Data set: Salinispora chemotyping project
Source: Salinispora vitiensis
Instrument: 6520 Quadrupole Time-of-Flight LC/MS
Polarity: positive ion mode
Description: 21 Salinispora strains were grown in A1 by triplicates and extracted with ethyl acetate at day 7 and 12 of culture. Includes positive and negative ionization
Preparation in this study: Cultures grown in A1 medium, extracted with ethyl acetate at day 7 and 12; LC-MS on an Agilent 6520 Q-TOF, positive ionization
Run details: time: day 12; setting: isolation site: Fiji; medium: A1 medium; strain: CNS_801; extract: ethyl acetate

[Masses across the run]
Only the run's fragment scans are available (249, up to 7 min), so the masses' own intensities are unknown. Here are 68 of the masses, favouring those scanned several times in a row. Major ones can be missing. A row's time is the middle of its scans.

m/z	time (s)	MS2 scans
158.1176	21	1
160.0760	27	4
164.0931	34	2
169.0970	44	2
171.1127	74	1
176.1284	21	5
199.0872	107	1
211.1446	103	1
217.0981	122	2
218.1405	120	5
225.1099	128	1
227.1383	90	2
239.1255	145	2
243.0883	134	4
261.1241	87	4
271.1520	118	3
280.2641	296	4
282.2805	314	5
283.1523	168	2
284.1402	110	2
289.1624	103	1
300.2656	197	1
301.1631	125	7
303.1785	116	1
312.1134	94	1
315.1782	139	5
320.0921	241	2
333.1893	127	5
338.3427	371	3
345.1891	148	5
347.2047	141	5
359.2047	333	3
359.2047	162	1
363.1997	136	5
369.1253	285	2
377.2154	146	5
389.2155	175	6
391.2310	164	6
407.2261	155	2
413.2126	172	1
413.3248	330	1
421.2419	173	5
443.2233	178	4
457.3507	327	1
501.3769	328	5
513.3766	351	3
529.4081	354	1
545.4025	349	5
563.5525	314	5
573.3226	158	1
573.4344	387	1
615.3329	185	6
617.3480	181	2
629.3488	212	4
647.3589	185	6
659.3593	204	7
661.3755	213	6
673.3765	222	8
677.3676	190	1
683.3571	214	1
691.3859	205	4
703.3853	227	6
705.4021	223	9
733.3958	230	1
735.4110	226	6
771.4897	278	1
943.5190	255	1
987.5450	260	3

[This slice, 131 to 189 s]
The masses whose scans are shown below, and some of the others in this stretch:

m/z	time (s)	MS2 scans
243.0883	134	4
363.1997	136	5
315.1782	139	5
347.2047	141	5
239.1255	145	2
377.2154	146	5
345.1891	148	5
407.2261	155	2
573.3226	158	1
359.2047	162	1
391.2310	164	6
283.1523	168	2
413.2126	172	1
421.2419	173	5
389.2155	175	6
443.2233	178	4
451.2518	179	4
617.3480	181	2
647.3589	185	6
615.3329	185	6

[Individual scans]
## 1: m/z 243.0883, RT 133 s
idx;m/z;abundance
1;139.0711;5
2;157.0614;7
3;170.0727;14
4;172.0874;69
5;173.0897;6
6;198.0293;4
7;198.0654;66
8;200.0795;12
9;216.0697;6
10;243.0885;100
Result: Level 2: lumichrome | C12H10N4O2 | [M+H]+ | Cc1cc2nc3[nH]c(=O)[nH]c(=O)c3nc2cc1C. (Pteridines and derivatives).
Peak assignments:
m/z 172.0874 C10H10N3+ loss of C2HNO2
m/z 198.0654 C11H8N3O+ loss of CH3NO
m/z 243.0885 precursor

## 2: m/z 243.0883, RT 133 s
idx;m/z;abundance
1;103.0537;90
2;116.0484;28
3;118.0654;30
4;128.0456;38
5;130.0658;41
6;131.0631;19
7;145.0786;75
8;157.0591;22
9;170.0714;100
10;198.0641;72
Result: Tentatively lumichrome, Cc1cc2nc3[nH]c(=O)[nH]c(=O)c3nc2cc1C (C12H10N4O2, [M+H]+). (p = 0.63). Likely class: Pteridines and derivatives.
Peak assignments:
m/z 103.0537 C8H7+ loss of C4H4N4O2
m/z 116.0484 C8H6N+ loss of C4H5N3O2
m/z 118.0654 C8H8N+ loss of C4H3N3O2
m/z 128.0456 C4H6N3O2+ loss of C8H5N
m/z 130.0658 C9H8N+ loss of C3H3N3O2
m/z 170.0714 C10H8N3+ loss of C2H3NO2
Structure candidates for C12H10N4O2 [M+H]+, most likely first:
lumichrome, Cc1cc2nc3[nH]c(=O)[nH]c(=O)c3nc2cc1C 0.63
8,9-dimethyl-1H-pyrimido[5,4-c]cinnoline-2,4-dione, Cc1cc2nnc3c(=O)[nH]c(=O)[nH]c3c2cc1C 0.08
Cc1cc2nc3[nH]c(=O)c(=O)[nH]c3nc2cc1C 0.05
6,9-dimethyl-1H-benzo[g]pteridine-2,4-dione, Cc1ccc(C)c2nc3c(=O)[nH]c(=O)[nH]c3nc12 0.05
none of these 0.19

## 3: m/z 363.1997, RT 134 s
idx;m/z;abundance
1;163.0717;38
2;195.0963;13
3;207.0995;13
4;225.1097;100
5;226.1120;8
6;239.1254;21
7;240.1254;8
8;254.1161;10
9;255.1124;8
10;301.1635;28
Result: Likely formula C13H26N6O6 ([M+H]+, ion C13H27N6O6+). (p = 0.77).
Peak assignments:
m/z 195.0963 C6H15N2O5+ loss of C7H12N4O
m/z 207.0995 C10H13N3O2+•
m/z 225.1097 C10H15N3O3+•
m/z 239.1254 C11H17N3O3+•
Structure candidates for C13H26N6O6 [M+H]+, most likely first:
COCN(CO)c1nc(N(CO)COC)nc(N(COC)COC)n1 0.51
COCN(COC)c1nc(N(CO)CO)nc(N(COC)COC)n1 0.08
none of these 0.41

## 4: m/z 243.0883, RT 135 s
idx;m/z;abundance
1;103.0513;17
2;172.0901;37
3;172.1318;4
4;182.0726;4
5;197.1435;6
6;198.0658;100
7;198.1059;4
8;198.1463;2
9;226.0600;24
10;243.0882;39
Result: Best structure, with high confidence: lumichrome, Cc1cc2nc3[nH]c(=O)[nH]c(=O)c3nc2cc1C (C12H10N4O2, [M+H]+). (p = 0.91). Likely class: Pteridines and derivatives. This scan alone may not settle the call.
Peak assignments:
m/z 198.0658 C11H8N3O+ loss of CH3NO
m/z 226.0600 C12H8N3O2+ loss of NH3
m/z 243.0882 precursor
Structure candidates for C12H10N4O2 [M+H]+, most likely first:
lumichrome, Cc1cc2nc3[nH]c(=O)[nH]c(=O)c3nc2cc1C 0.91
none of these 0.09

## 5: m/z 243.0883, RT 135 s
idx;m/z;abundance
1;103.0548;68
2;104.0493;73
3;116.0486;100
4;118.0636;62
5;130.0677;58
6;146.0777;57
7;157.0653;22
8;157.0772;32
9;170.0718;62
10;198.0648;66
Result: Tentatively lumichrome, Cc1cc2nc3[nH]c(=O)[nH]c(=O)c3nc2cc1C (C12H10N4O2, [M+H]+). (p = 0.63). Likely class: Pteridines and derivatives.
Peak assignments:
m/z 103.0548 C8H7+ loss of C4H4N4O2
m/z 104.0493 C7H6N+ loss of C5H5N3O2
m/z 116.0486 C8H6N+ loss of C4H5N3O2
m/z 170.0718 C10H8N3+ loss of C2H3NO2
m/z 198.0648 C11H8N3O+ loss of CH3NO
Structure candidates for C12H10N4O2 [M+H]+, most likely first:
lumichrome, Cc1cc2nc3[nH]c(=O)[nH]c(=O)c3nc2cc1C 0.63
8,9-dimethyl-1H-pyrimido[5,4-c]cinnoline-2,4-dione, Cc1cc2nnc3c(=O)[nH]c(=O)[nH]c3c2cc1C 0.08
Cc1cc2nc3[nH]c(=O)c(=O)[nH]c3nc2cc1C 0.05
6,9-dimethyl-1H-benzo[g]pteridine-2,4-dione, Cc1ccc(C)c2nc3c(=O)[nH]c(=O)[nH]c3nc12 0.05
none of these 0.19

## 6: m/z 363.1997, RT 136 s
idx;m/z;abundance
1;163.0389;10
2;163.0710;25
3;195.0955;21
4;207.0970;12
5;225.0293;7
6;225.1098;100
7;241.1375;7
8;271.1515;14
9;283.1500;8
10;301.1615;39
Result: Likely formula C13H26N6O6 ([M+H]+, ion C13H27N6O6+). (p = 0.77).
Peak assignments:
m/z 163.0389 C9H7O3+
m/z 163.0710 C5H11N2O4+
m/z 207.0970 C7H15N2O5+ loss of C6H12N4O
m/z 225.1098 C10H15N3O3+•
m/z 271.1515 C10H19N6O3+ loss of C3H8O3
m/z 283.1500 C11H19N6O3+
m/z 301.1615 C11H21N6O4+ loss of C2H6O2
Structure candidates for C13H26N6O6 [M+H]+, most likely first:
COCN(CO)c1nc(N(CO)COC)nc(N(COC)COC)n1 0.51
COCN(COC)c1nc(N(CO)CO)nc(N(COC)COC)n1 0.08
none of these 0.41

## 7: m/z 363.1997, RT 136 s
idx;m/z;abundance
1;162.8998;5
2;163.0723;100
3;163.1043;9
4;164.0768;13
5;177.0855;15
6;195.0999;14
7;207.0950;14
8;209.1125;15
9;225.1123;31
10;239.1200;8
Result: Likely formula C13H26N6O6 ([M+H]+, ion C13H27N6O6+). (p = 0.88). Likely class: Organonitrogen compounds. This scan alone may not settle the call.
Peak assignments:
m/z 163.0723 C6H7N6+
m/z 209.1125 C7H17N2O5+ loss of C6H10N4O
Structure candidates for C13H26N6O6 [M+H]+, most likely first:
COCN(CO)c1nc(N(CO)COC)nc(N(COC)COC)n1 0.38
COCN(COC)c1nc(N(CO)CO)nc(N(COC)COC)n1 0.17
COCN(CO)c1nc(N(COC)COC)nc(N(CO)C(C)O)n1 0.03
none of these 0.42

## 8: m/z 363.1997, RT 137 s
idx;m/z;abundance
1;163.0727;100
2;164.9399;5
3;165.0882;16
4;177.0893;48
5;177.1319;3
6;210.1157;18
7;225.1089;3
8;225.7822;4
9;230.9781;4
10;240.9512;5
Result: [M+H]+ of C13H26N6O6; a weak lead is COCN(CO)c1nc(N(COC)COC)nc(N(CO)C(C)O)n1 or something close to it. (p = 0.51).
Peak assignments:
m/z 163.0727 C6H7N6+
m/z 165.0882 C6H9N6+

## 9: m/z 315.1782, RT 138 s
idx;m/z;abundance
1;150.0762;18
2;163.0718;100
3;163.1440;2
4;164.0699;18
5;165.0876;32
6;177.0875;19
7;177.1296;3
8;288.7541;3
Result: Ion formula probably C12H23N6O4+. This ion alone may not settle the call. (p = 0.51).
Peak assignments:
m/z 164.0699 C9H10NO2+ loss of C3H13N5O2
m/z 177.0875 C6H13N2O4+ loss of C6H10N4

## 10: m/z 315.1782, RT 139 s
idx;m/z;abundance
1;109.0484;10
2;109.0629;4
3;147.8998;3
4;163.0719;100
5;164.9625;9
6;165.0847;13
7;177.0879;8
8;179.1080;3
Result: Ion formula probably C12H23N6O4+. This ion alone may not settle the call. (p = 0.60).
Peak assignments:
m/z 109.0484 C3H9O4+
m/z 177.0879 C6H13N2O4+ loss of C6H10N4

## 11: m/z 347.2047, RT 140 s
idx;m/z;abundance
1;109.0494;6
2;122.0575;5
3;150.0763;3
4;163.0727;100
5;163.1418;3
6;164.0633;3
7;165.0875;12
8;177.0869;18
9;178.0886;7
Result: Tentatively COCNc1nc(N(COC)COC)nc(N(COC)COC)n1 (C13H26N6O5, [M+H]+). This scan alone may not settle the call. (p = 0.64).
Peak assignments:
m/z 163.0727 C6H7N6+
Structure candidates for C13H26N6O5 [M+H]+, most likely first:
COCNc1nc(N(COC)COC)nc(N(COC)COC)n1 0.64
none of these 0.36

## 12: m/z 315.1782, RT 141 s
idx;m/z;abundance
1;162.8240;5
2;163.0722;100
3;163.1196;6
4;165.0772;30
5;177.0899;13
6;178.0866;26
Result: No formula scored well. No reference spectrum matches.

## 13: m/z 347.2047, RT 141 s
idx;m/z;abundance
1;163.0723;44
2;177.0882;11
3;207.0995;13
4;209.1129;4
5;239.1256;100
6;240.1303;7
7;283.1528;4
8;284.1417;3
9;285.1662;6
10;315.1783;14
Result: Tentatively COCNc1nc(N(COC)COC)nc(N(COC)COC)n1 (C13H26N6O5, [M+H]+). (p = 0.68). Likely class: Triazines.
Peak assignments:
m/z 163.0723 C6H7N6+
m/z 177.0882 C7H9N6+
m/z 207.0995 C10H13N3O2+•
m/z 209.1129 C7H17N2O5+ loss of C6H10N4
m/z 239.1256 C11H17N3O3+•
m/z 285.1662 C11H21N6O3+ loss of C2H6O2
m/z 315.1783 C12H23N6O4+ loss of CH4O
Structure candidates for C13H26N6O5 [M+H]+, most likely first:
COCNc1nc(N(COC)COC)nc(N(COC)COC)n1 0.68
none of these 0.32

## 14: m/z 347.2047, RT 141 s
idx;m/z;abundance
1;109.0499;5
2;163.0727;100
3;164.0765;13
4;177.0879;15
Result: Tentatively COCNc1nc(N(COC)COC)nc(N(COC)COC)n1 (C13H26N6O5, [M+H]+). This scan alone may not settle the call. (p = 0.64).
Peak assignments:
m/z 163.0727 C6H7N6+
Structure candidates for C13H26N6O5 [M+H]+, most likely first:
COCNc1nc(N(COC)COC)nc(N(COC)COC)n1 0.64
none of these 0.36

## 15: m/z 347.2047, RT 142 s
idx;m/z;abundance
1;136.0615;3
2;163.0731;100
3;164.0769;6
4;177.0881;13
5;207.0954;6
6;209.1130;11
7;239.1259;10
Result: Tentatively COCNc1nc(N(COC)COC)nc(N(COC)COC)n1 (C13H26N6O5, [M+H]+). (p = 0.69). Likely class: Triazines.
Peak assignments:
m/z 163.0731 C6H7N6+
m/z 177.0881 C7H9N6+
m/z 209.1130 C7H17N2O5+ loss of C6H10N4
Structure candidates for C13H26N6O5 [M+H]+, most likely first:
COCNc1nc(N(COC)COC)nc(N(COC)COC)n1 0.69
none of these 0.31

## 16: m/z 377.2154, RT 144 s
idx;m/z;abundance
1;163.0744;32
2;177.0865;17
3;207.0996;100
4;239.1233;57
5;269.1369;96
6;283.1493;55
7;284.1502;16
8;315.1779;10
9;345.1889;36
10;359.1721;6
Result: [M+H]+ of C14H28N6O6, probably COCN(CO)c1nc(N(COC)COC)nc(N(COC)COC)n1. (p = 0.77). Likely class: Organonitrogen compounds.
Peak assignments:
m/z 163.0744 C10H11O2+
m/z 177.0865 C6H13N2O4+
m/z 239.1233 C8H19N2O6+ loss of C6H10N4
m/z 269.1369 C12H19N3O4+•
m/z 283.1493 C11H19N6O3+
m/z 315.1779 C12H23N6O4+ loss of C2H6O2
m/z 345.1889 C13H25N6O5+ loss of CH4O
Structure candidates for C14H28N6O6 [M+H]+, most likely first:
COCN(CO)c1nc(N(COC)COC)nc(N(COC)COC)n1 0.77
COCN(COC)c1nc(N(COC)COC)nc(N(COC)OC)n1 0.05
none of these 0.18

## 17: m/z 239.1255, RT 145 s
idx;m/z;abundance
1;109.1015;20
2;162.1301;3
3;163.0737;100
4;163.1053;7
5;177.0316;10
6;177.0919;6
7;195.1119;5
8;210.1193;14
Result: Low-mass fragments fit 109.1015 C8H13+. No formula scored well. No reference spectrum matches.

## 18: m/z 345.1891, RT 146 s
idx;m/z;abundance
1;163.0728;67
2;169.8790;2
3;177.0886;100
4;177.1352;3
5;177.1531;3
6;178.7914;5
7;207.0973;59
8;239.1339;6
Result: No formula scored well. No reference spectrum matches.

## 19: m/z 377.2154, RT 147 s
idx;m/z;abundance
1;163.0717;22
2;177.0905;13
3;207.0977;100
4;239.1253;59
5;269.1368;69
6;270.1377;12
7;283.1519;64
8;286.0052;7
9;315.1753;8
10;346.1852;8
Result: [M+H]+ of C14H28N6O6, probably COCN(CO)c1nc(N(COC)COC)nc(N(COC)COC)n1. (p = 0.76). Likely class: Organonitrogen compounds.
Peak assignments:
m/z 239.1253 C11H17N3O3+•
m/z 269.1368 C12H19N3O4+•
m/z 283.1519 C11H19N6O3+
m/z 315.1753 C12H23N6O4+ loss of C2H6O2
Structure candidates for C14H28N6O6 [M+H]+, most likely first:
COCN(CO)c1nc(N(COC)COC)nc(N(COC)COC)n1 0.76
COCN(COC)c1nc(N(COC)COC)nc(N(COC)OC)n1 0.05
none of these 0.19

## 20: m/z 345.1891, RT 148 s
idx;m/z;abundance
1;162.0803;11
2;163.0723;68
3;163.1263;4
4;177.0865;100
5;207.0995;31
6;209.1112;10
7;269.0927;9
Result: No formula scored well. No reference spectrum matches.

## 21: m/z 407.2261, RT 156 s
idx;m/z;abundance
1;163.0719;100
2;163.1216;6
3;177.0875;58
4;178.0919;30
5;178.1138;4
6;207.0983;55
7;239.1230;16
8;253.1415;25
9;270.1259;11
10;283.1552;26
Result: Likely formula C15H30N6O7 ([M+H]+, ion C15H31N6O7+). (p = 0.72).
Peak assignments:
m/z 163.1216 C10H15N2+
m/z 239.1230 C8H19N2O6+ loss of C7H12N4O
Structure candidates for C15H30N6O7 [M+H]+, most likely first:
COCOCN(COC)c1nc(N(CO)COC)nc(N(COC)COC)n1 0.49
none of these 0.51

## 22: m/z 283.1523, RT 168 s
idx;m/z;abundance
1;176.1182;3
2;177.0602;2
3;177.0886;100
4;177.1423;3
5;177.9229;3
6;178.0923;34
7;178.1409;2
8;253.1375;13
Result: No formula scored well. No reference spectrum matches.

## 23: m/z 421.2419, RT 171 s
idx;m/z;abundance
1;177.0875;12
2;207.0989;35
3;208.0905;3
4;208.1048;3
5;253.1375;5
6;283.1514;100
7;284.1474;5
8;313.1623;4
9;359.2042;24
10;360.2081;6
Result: [M+H]+ of C16H32N6O7, probably COCOCN(COC)c1nc(N(COC)COC)nc(N(COC)COC)n1. (p = 0.74). Likely class: Organonitrogen compounds.
Peak assignments:
m/z 207.0989 C8H11N6O+
m/z 359.2042 C14H27N6O5+ loss of C2H6O2
Structure candidates for C16H32N6O7 [M+H]+, most likely first:
COCOCN(COC)c1nc(N(COC)COC)nc(N(COC)COC)n1 0.74
none of these 0.26

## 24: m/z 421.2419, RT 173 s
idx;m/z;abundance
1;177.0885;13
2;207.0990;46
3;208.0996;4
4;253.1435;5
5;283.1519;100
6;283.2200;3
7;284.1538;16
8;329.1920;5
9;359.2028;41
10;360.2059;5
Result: [M+H]+ of C16H32N6O7, probably COCOCN(COC)c1nc(N(COC)COC)nc(N(COC)COC)n1. (p = 0.74). Likely class: Organonitrogen compounds.
Peak assignments:
m/z 177.0885 C7H9N6+
m/z 207.0990 C8H11N6O+
m/z 329.1920 C13H25N6O4+ loss of C3H8O3
m/z 359.2028 C14H27N6O5+ loss of C2H6O2
Structure candidates for C16H32N6O7 [M+H]+, most likely first:
COCOCN(COC)c1nc(N(COC)COC)nc(N(COC)COC)n1 0.74
none of these 0.26

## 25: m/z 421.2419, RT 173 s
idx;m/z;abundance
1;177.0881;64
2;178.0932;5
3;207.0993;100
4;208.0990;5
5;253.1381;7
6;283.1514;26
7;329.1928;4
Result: [M+H]+ of C16H32N6O7, probably COCOCN(COC)c1nc(N(COC)COC)nc(N(COC)COC)n1. (p = 0.76). Likely class: Organonitrogen compounds.
Peak assignments:
m/z 177.0881 C7H9N6+
m/z 207.0993 C8H11N6O+
m/z 253.1381 C9H21N2O6+ loss of C7H12N4O
Structure candidates for C16H32N6O7 [M+H]+, most likely first:
COCOCN(COC)c1nc(N(COC)COC)nc(N(COC)COC)n1 0.76
none of these 0.24

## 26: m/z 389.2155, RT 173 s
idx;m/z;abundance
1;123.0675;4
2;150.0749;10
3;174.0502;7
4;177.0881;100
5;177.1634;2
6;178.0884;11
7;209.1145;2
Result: Likely formula C15H28N6O6 ([M+H]+, ion C15H29N6O6+). This scan alone may not settle the call. (p = 0.82).
Peak assignments:
m/z 150.0749 C5H12NO4+
m/z 174.0502 C5H8N3O4+
m/z 177.0881 C7H9N6+
Structure candidates for C15H28N6O6 [M+H]+, most likely first:
COCN(COC)c1nc(N(COC)COC)nc(N2COC(C)OC2)n1 0.09
COCN(COC)c1nc(N(COC)COC)nc(N(COC)C(C)=O)n1 (in silico) 0.03
none of these 0.88

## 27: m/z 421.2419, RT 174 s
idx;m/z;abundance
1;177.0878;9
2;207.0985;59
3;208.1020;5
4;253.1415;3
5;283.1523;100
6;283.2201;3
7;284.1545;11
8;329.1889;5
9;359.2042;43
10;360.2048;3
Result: [M+H]+ of C16H32N6O7, probably COCOCN(COC)c1nc(N(COC)COC)nc(N(COC)COC)n1. (p = 0.74). Likely class: Organonitrogen compounds.
Peak assignments:
m/z 359.2042 C14H27N6O5+ loss of C2H6O2
Structure candidates for C16H32N6O7 [M+H]+, most likely first:
COCOCN(COC)c1nc(N(COC)COC)nc(N(COC)COC)n1 0.74
none of these 0.26

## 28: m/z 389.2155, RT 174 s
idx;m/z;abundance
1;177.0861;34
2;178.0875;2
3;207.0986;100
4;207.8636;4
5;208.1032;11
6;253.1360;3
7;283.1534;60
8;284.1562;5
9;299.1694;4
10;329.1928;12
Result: Likely formula C15H28N6O6 ([M+H]+, ion C15H29N6O6+). (p = 0.76).
Peak assignments:
m/z 177.0861 C6H13N2O4+
m/z 283.1534 C13H21N3O4+•
m/z 299.1694 C13H23N4O4+ loss of C2H6N2O2
m/z 329.1928 C13H25N6O4+ loss of C2H4O2
Structure candidates for C15H28N6O6 [M+H]+, most likely first:
COCN(COC)c1nc(N(COC)COC)nc(N2COC(C)OC2)n1 0.09
COCN(CC=O)c1nc(N(COC)COC)nc(N(COC)COC)n1 0.06
none of these 0.85

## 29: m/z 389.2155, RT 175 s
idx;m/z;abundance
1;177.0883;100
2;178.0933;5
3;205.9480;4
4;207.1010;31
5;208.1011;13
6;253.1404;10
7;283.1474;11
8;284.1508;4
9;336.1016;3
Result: Likely formula C15H28N6O6 ([M+H]+, ion C15H29N6O6+). (p = 0.86).
Peak assignments:
m/z 177.0883 C7H9N6+
Structure candidates for C15H28N6O6 [M+H]+, most likely first:
COCN(COC)c1nc(N(COC)COC)nc(N2COC(C)OC2)n1 0.10
COCN(COC)c1nc(N(COC)COC)nc(N(COC)C(C)=O)n1 (in silico) 0.03
none of these 0.87

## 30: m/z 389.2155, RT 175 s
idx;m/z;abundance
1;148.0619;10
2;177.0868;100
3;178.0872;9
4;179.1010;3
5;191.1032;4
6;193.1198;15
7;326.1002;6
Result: Likely formula C15H28N6O6 ([M+H]+, ion C15H29N6O6+). This scan alone may not settle the call. (p = 0.82).
Peak assignments:
m/z 148.0619 C6H6N5+
m/z 193.1198 C8H13N6+ loss of C7H16O6
Structure candidates for C15H28N6O6 [M+H]+, most likely first:
COCN(COC)c1nc(N(COC)COC)nc(N2COC(C)OC2)n1 0.09
COCN(COC)c1nc(N(COC)COC)nc(N(COC)C(C)=O)n1 (in silico) 0.03
none of these 0.88

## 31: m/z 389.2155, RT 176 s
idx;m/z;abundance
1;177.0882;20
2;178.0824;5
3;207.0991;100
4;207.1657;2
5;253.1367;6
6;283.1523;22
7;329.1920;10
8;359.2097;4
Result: Likely formula C15H28N6O6 ([M+H]+, ion C15H29N6O6+). (p = 0.74).
Peak assignments:
m/z 177.0882 C7H9N6+
m/z 178.0824 C5H12N3O4+
m/z 207.0991 C8H11N6O+
m/z 329.1920 C13H25N6O4+ loss of C2H4O2
Structure candidates for C15H28N6O6 [M+H]+, most likely first:
COCN(COC)c1nc(N(COC)COC)nc(N2COC(C)OC2)n1 0.09
COCN(CC=O)c1nc(N(COC)COC)nc(N(COC)COC)n1 0.06
none of these 0.85

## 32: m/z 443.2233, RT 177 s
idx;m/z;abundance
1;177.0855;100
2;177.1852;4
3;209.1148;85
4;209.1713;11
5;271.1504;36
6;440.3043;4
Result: Comes out with scan 23, and the two masses fit one molecule, C16H32N6O7, as [M+H]+ there and [M+Na]+ here. [M+Na]+ of C16H32N6O7; a weak lead is COCOCN(COC)c1nc(N(COC)COC)nc(N(COC)COC)n1 or something close to it. (p = 0.50). Likely class: Organonitrogen compounds. This scan alone may not settle the call.
Peak assignments:
m/z 209.1713 C6H21N6O2+
Structure candidates for C16H32N6O7 [M+Na]+, most likely first:
COCOCN(COC)c1nc(N(COC)COC)nc(N(COC)COC)n1 0.22
COCN(COC)c1nc(N(COC)COC)nc(N(COC)COCCO)n1 (in silico) 0.10
none of these 0.68

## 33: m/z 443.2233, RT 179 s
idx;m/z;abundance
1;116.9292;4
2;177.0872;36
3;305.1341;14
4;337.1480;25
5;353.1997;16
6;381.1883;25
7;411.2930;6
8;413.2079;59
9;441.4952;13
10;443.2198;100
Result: Comes out with scan 23, and the two masses fit one molecule, C16H32N6O7, as [M+H]+ there and [M+Na]+ here. So this ion is probably C16H32N6NaO7+.

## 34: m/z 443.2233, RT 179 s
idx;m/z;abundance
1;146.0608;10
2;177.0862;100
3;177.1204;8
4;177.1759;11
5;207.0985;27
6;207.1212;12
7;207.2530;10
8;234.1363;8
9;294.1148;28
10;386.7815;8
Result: Appears at about the same time as scan 23, and the two masses fit one molecule, C16H32N6O7, as [M+H]+ there and [M+Na]+ here. The ion is then C16H32N6NaO7+.
Peak assignments:
m/z 146.0608 C9H8NO+
m/z 294.1148 C10H17N5NaO4+ loss of C6H15NO3
Structure candidates for C16H32N6O7 [M+Na]+, most likely first:
COCOCN(COC)c1nc(N(COC)COC)nc(N(COC)COC)n1 0.22
COCN(COC)c1nc(N(COC)COC)nc(N(COC)COCCO)n1 (in silico) 0.10
none of these 0.68

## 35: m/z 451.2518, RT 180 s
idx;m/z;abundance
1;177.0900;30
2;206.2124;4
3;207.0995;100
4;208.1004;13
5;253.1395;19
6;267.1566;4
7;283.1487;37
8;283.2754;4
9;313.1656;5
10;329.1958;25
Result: Ion formula probably C17H35N6O8+. (p = 0.57).
Peak assignments:
m/z 177.0900 C11H13O2+
m/z 207.0995 C8H11N6O+
m/z 253.1395 C9H21N2O6+ loss of C8H14N4O2
m/z 283.1487 C10H23N2O7+ loss of C7H12N4O
m/z 329.1958 C15H27N3O5+•
Structure candidates for C17H34N6O8 [M+H]+, most likely first:
COCOCN(COC)c1nc(N(COC)COC)nc(N(COC)COCOC)n1 0.16
none of these 0.84

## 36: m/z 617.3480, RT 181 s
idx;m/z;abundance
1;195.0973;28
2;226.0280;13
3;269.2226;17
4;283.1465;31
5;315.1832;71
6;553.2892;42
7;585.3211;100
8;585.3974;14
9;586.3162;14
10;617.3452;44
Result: Losses from the precursor: CH4O to 585.3211. No formula scored well. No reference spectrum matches.

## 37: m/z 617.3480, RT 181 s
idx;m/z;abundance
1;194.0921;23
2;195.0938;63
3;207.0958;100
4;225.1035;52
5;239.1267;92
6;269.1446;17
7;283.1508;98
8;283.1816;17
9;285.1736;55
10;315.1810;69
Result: Ion formula probably C23H45N12O8+. (p = 0.51).
Peak assignments:
m/z 194.0921 C9H12N3O2+
m/z 239.1267 C13H19O4+
Structure candidates for C23H44N12O8 [M+H]+, most likely first:
COCN(COC)c1nc(NCNc2nc(N(COC)COC)nc(N(COC)COC)n2)nc(N(COC)COC)n1 0.34
none of these 0.66

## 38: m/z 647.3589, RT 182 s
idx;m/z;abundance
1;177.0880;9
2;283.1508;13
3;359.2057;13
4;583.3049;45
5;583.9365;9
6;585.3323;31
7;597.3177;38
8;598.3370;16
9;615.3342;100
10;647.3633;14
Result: Likely formula C40H46N4O4 ([M+H]+, ion C40H47N4O4+). (p = 0.81).
Peak assignments:
m/z 177.0880 C6H13N2O4+
m/z 283.1508 C13H21N3O4+•
m/z 359.2057 C19H27N4O3+
m/z 583.3049 C38H39N4O2+
m/z 585.3323 C39H43N3O2+•
m/z 597.3177 C39H41N4O2+
m/z 615.3342 C39H43N4O3+ loss of CH4O
m/z 647.3633 precursor
Structure candidates for C40H46N4O4 [M+H]+, most likely first:
CCC12C=CCN3CCC4(c5ccccc5NC45OC4(CC)CC67CC(C(=O)OC)=C8Nc9ccccc9C8(CCN6C4C5C1)C7O)C32 0.21
CCC12CC34CC(C(=O)OC)=C5Nc6ccccc6C56CCN3C1C1CC3(C(C)O)CCCN5CCC7(c8ccccc8N(C64)C17O2)C53 (in silico) 0.05
none of these 0.74

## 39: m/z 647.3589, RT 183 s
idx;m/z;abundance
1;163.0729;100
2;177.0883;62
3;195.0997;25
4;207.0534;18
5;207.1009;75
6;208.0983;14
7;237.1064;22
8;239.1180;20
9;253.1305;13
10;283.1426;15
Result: Ion formula probably C40H47N4O4+. This scan alone may not settle the call. (p = 0.78).
Peak assignments:
m/z 163.0729 C8H9N3O+•
m/z 177.0883 C9H11N3O+•
m/z 207.0534 C13H7N2O+
m/z 207.1009 C12H15O3+
m/z 208.0983 C14H12N2+•
m/z 239.1180 C15H15N2O+
m/z 283.1426 C17H19N2O2+
Structure candidates for C40H46N4O4 [M+H]+, most likely first:
CCC12C=CCN3CCC4(c5ccccc5NC45OC4(CC)CC67CC(C(=O)OC)=C8Nc9ccccc9C8(CCN6C4C5C1)C7O)C32 0.13
none of these 0.87

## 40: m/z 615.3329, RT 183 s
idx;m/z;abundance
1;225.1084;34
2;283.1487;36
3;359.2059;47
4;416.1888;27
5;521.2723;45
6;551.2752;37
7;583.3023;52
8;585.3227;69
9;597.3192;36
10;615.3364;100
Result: Losses from the precursor: H2O to 597.3192, CH2O to 585.3227, CH4O to 583.3023. Candidate ion formulas, none certain: C37H42F3N4O+, score 0.89. Top candidate: [M+H]+ of C37H41F3N4O. Assuming C37H42F3N4O+: assigned ions: 597.3192 C37H40F3N4+, 585.3227 C36H40F3N4+, 583.3023 C36H38F3N4+. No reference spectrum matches.

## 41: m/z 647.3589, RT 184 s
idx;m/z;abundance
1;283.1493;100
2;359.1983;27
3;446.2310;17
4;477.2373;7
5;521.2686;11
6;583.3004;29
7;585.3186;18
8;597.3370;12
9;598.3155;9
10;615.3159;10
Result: Ion formula probably C40H47N4O4+. This scan alone may not settle the call. (p = 0.80).
Peak assignments:
m/z 283.1493 C22H19+
m/z 446.2310 C28H32NO4+
m/z 521.2686 C35H37O4+ loss of C5H10N4
m/z 585.3186 C38H41N4O2+ loss of C2H6O2

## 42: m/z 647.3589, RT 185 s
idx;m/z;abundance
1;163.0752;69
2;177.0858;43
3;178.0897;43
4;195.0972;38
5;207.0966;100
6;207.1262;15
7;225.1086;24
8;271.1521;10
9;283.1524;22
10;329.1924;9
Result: Ion formula probably C24H47N12O9+. (p = 0.54).
Peak assignments:
m/z 163.0752 C10H11O2+
m/z 177.0858 C6H13N2O4+
m/z 207.0966 C7H15N2O5+
m/z 207.1262 C12H17NO2+•
Structure candidates for C24H46N12O9 [M+H]+, most likely first:
COCN(COC)c1nc(NCOCNc2nc(N(COC)COC)nc(N(COC)COC)n2)nc(N(COC)COC)n1 0.33
none of these 0.67

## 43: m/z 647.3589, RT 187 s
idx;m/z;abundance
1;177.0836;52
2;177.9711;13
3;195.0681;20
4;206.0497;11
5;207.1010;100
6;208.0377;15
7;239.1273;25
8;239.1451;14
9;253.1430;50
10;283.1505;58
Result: Ion formula probably C24H47N12O9+. (p = 0.54).
Peak assignments:
m/z 195.0681 C13H9NO+•
m/z 207.1010 C12H15O3+
m/z 239.1451 C6H19N6O4+
Structure candidates for C24H46N12O9 [M+H]+, most likely first:
COCN(COC)c1nc(NCOCNc2nc(N(COC)COC)nc(N(COC)COC)n2)nc(N(COC)COC)n1 0.33
none of these 0.67

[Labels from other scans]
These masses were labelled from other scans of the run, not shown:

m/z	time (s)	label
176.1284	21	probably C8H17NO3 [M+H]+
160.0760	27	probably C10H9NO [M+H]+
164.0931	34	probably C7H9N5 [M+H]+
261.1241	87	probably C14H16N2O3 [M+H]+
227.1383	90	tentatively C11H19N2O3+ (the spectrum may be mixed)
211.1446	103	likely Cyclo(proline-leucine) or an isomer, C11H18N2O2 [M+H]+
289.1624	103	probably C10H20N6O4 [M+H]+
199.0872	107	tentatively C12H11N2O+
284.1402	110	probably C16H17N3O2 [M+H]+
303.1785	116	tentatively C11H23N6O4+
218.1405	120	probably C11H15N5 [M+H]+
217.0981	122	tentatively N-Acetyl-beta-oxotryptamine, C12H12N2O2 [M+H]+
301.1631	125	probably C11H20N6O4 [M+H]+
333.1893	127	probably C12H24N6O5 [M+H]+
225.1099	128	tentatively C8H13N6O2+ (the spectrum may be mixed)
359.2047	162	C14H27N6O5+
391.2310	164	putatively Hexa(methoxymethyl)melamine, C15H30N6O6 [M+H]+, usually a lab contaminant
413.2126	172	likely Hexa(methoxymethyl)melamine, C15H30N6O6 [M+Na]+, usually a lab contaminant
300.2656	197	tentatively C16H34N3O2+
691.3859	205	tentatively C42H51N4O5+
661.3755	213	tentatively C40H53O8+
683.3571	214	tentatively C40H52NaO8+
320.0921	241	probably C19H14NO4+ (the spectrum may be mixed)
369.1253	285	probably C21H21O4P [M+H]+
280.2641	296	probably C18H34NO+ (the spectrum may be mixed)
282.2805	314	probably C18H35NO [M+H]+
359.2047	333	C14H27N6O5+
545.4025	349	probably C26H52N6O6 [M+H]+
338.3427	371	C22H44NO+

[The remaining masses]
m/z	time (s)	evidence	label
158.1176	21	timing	probably [M+H-H2O]+ of the molecule that gives 176.1284 (C8H17NO3)
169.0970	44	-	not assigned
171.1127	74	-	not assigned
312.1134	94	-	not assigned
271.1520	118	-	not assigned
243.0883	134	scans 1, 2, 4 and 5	putatively lumichrome, C12H10N4O2 [M+H]+
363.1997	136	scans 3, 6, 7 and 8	tentatively COCN(CO)c1nc(N(COC)COC)nc(N(CO)C(C)O)n1 or an isomer, C13H26N6O6 [M+H]+, usually a lab contaminant
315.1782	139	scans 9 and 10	tentatively C12H23N6O4+
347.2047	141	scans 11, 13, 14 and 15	tentatively COCNc1nc(N(COC)COC)nc(N(COC)COC)n1, C13H26N6O5 [M+H]+, usually a lab contaminant
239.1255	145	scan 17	not assigned
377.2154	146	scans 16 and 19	likely COCN(CO)c1nc(N(COC)COC)nc(N(COC)COC)n1, C14H28N6O6 [M+H]+, usually a lab contaminant
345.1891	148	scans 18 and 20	not assigned
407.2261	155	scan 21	probably C15H30N6O7 [M+H]+
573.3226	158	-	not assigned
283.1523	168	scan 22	not assigned
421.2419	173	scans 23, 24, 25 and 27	likely COCOCN(COC)c1nc(N(COC)COC)nc(N(COC)COC)n1, C16H32N6O7 [M+H]+, usually a lab contaminant
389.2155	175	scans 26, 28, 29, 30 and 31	probably C15H28N6O6 [M+H]+
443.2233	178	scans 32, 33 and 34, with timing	probably [M+Na]+ of the molecule that gives 421.2419 (likely COCOCN(COC)c1nc(N(COC)COC)nc(N(COC)COC)n1), usually a lab contaminant
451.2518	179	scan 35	tentatively C17H35N6O8+
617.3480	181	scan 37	tentatively C23H45N12O8+
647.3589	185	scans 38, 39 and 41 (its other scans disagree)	probably C40H46N4O4 [M+H]+
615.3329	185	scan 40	not assigned
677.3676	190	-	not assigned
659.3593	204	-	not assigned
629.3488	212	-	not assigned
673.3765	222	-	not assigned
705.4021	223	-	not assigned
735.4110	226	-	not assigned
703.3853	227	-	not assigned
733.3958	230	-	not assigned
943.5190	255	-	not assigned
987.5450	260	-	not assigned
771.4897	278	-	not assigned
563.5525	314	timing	probably [2M+H]+ of the molecule that gives 282.2805 (C18H35NO)
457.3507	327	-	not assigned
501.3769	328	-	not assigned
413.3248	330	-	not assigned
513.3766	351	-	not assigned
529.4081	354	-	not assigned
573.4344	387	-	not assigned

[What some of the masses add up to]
- At 21 s, 2 masses probably come from one molecule, C8H17NO3: 176.1284 [M+H]+ and 158.1176 [M+H-H2O]+.
- At 173 s, 2 masses probably come from one molecule, likely COCOCN(COC)c1nc(N(COC)COC)nc(N(COC)COC)n1 (C16H32N6O7), usually a lab contaminant: 421.2419 [M+H]+ and 443.2233 [M+Na]+.
- At 314 s, 2 masses probably come from one molecule, C18H35NO: 282.2805 [M+H]+ and 563.5525 [2M+H]+.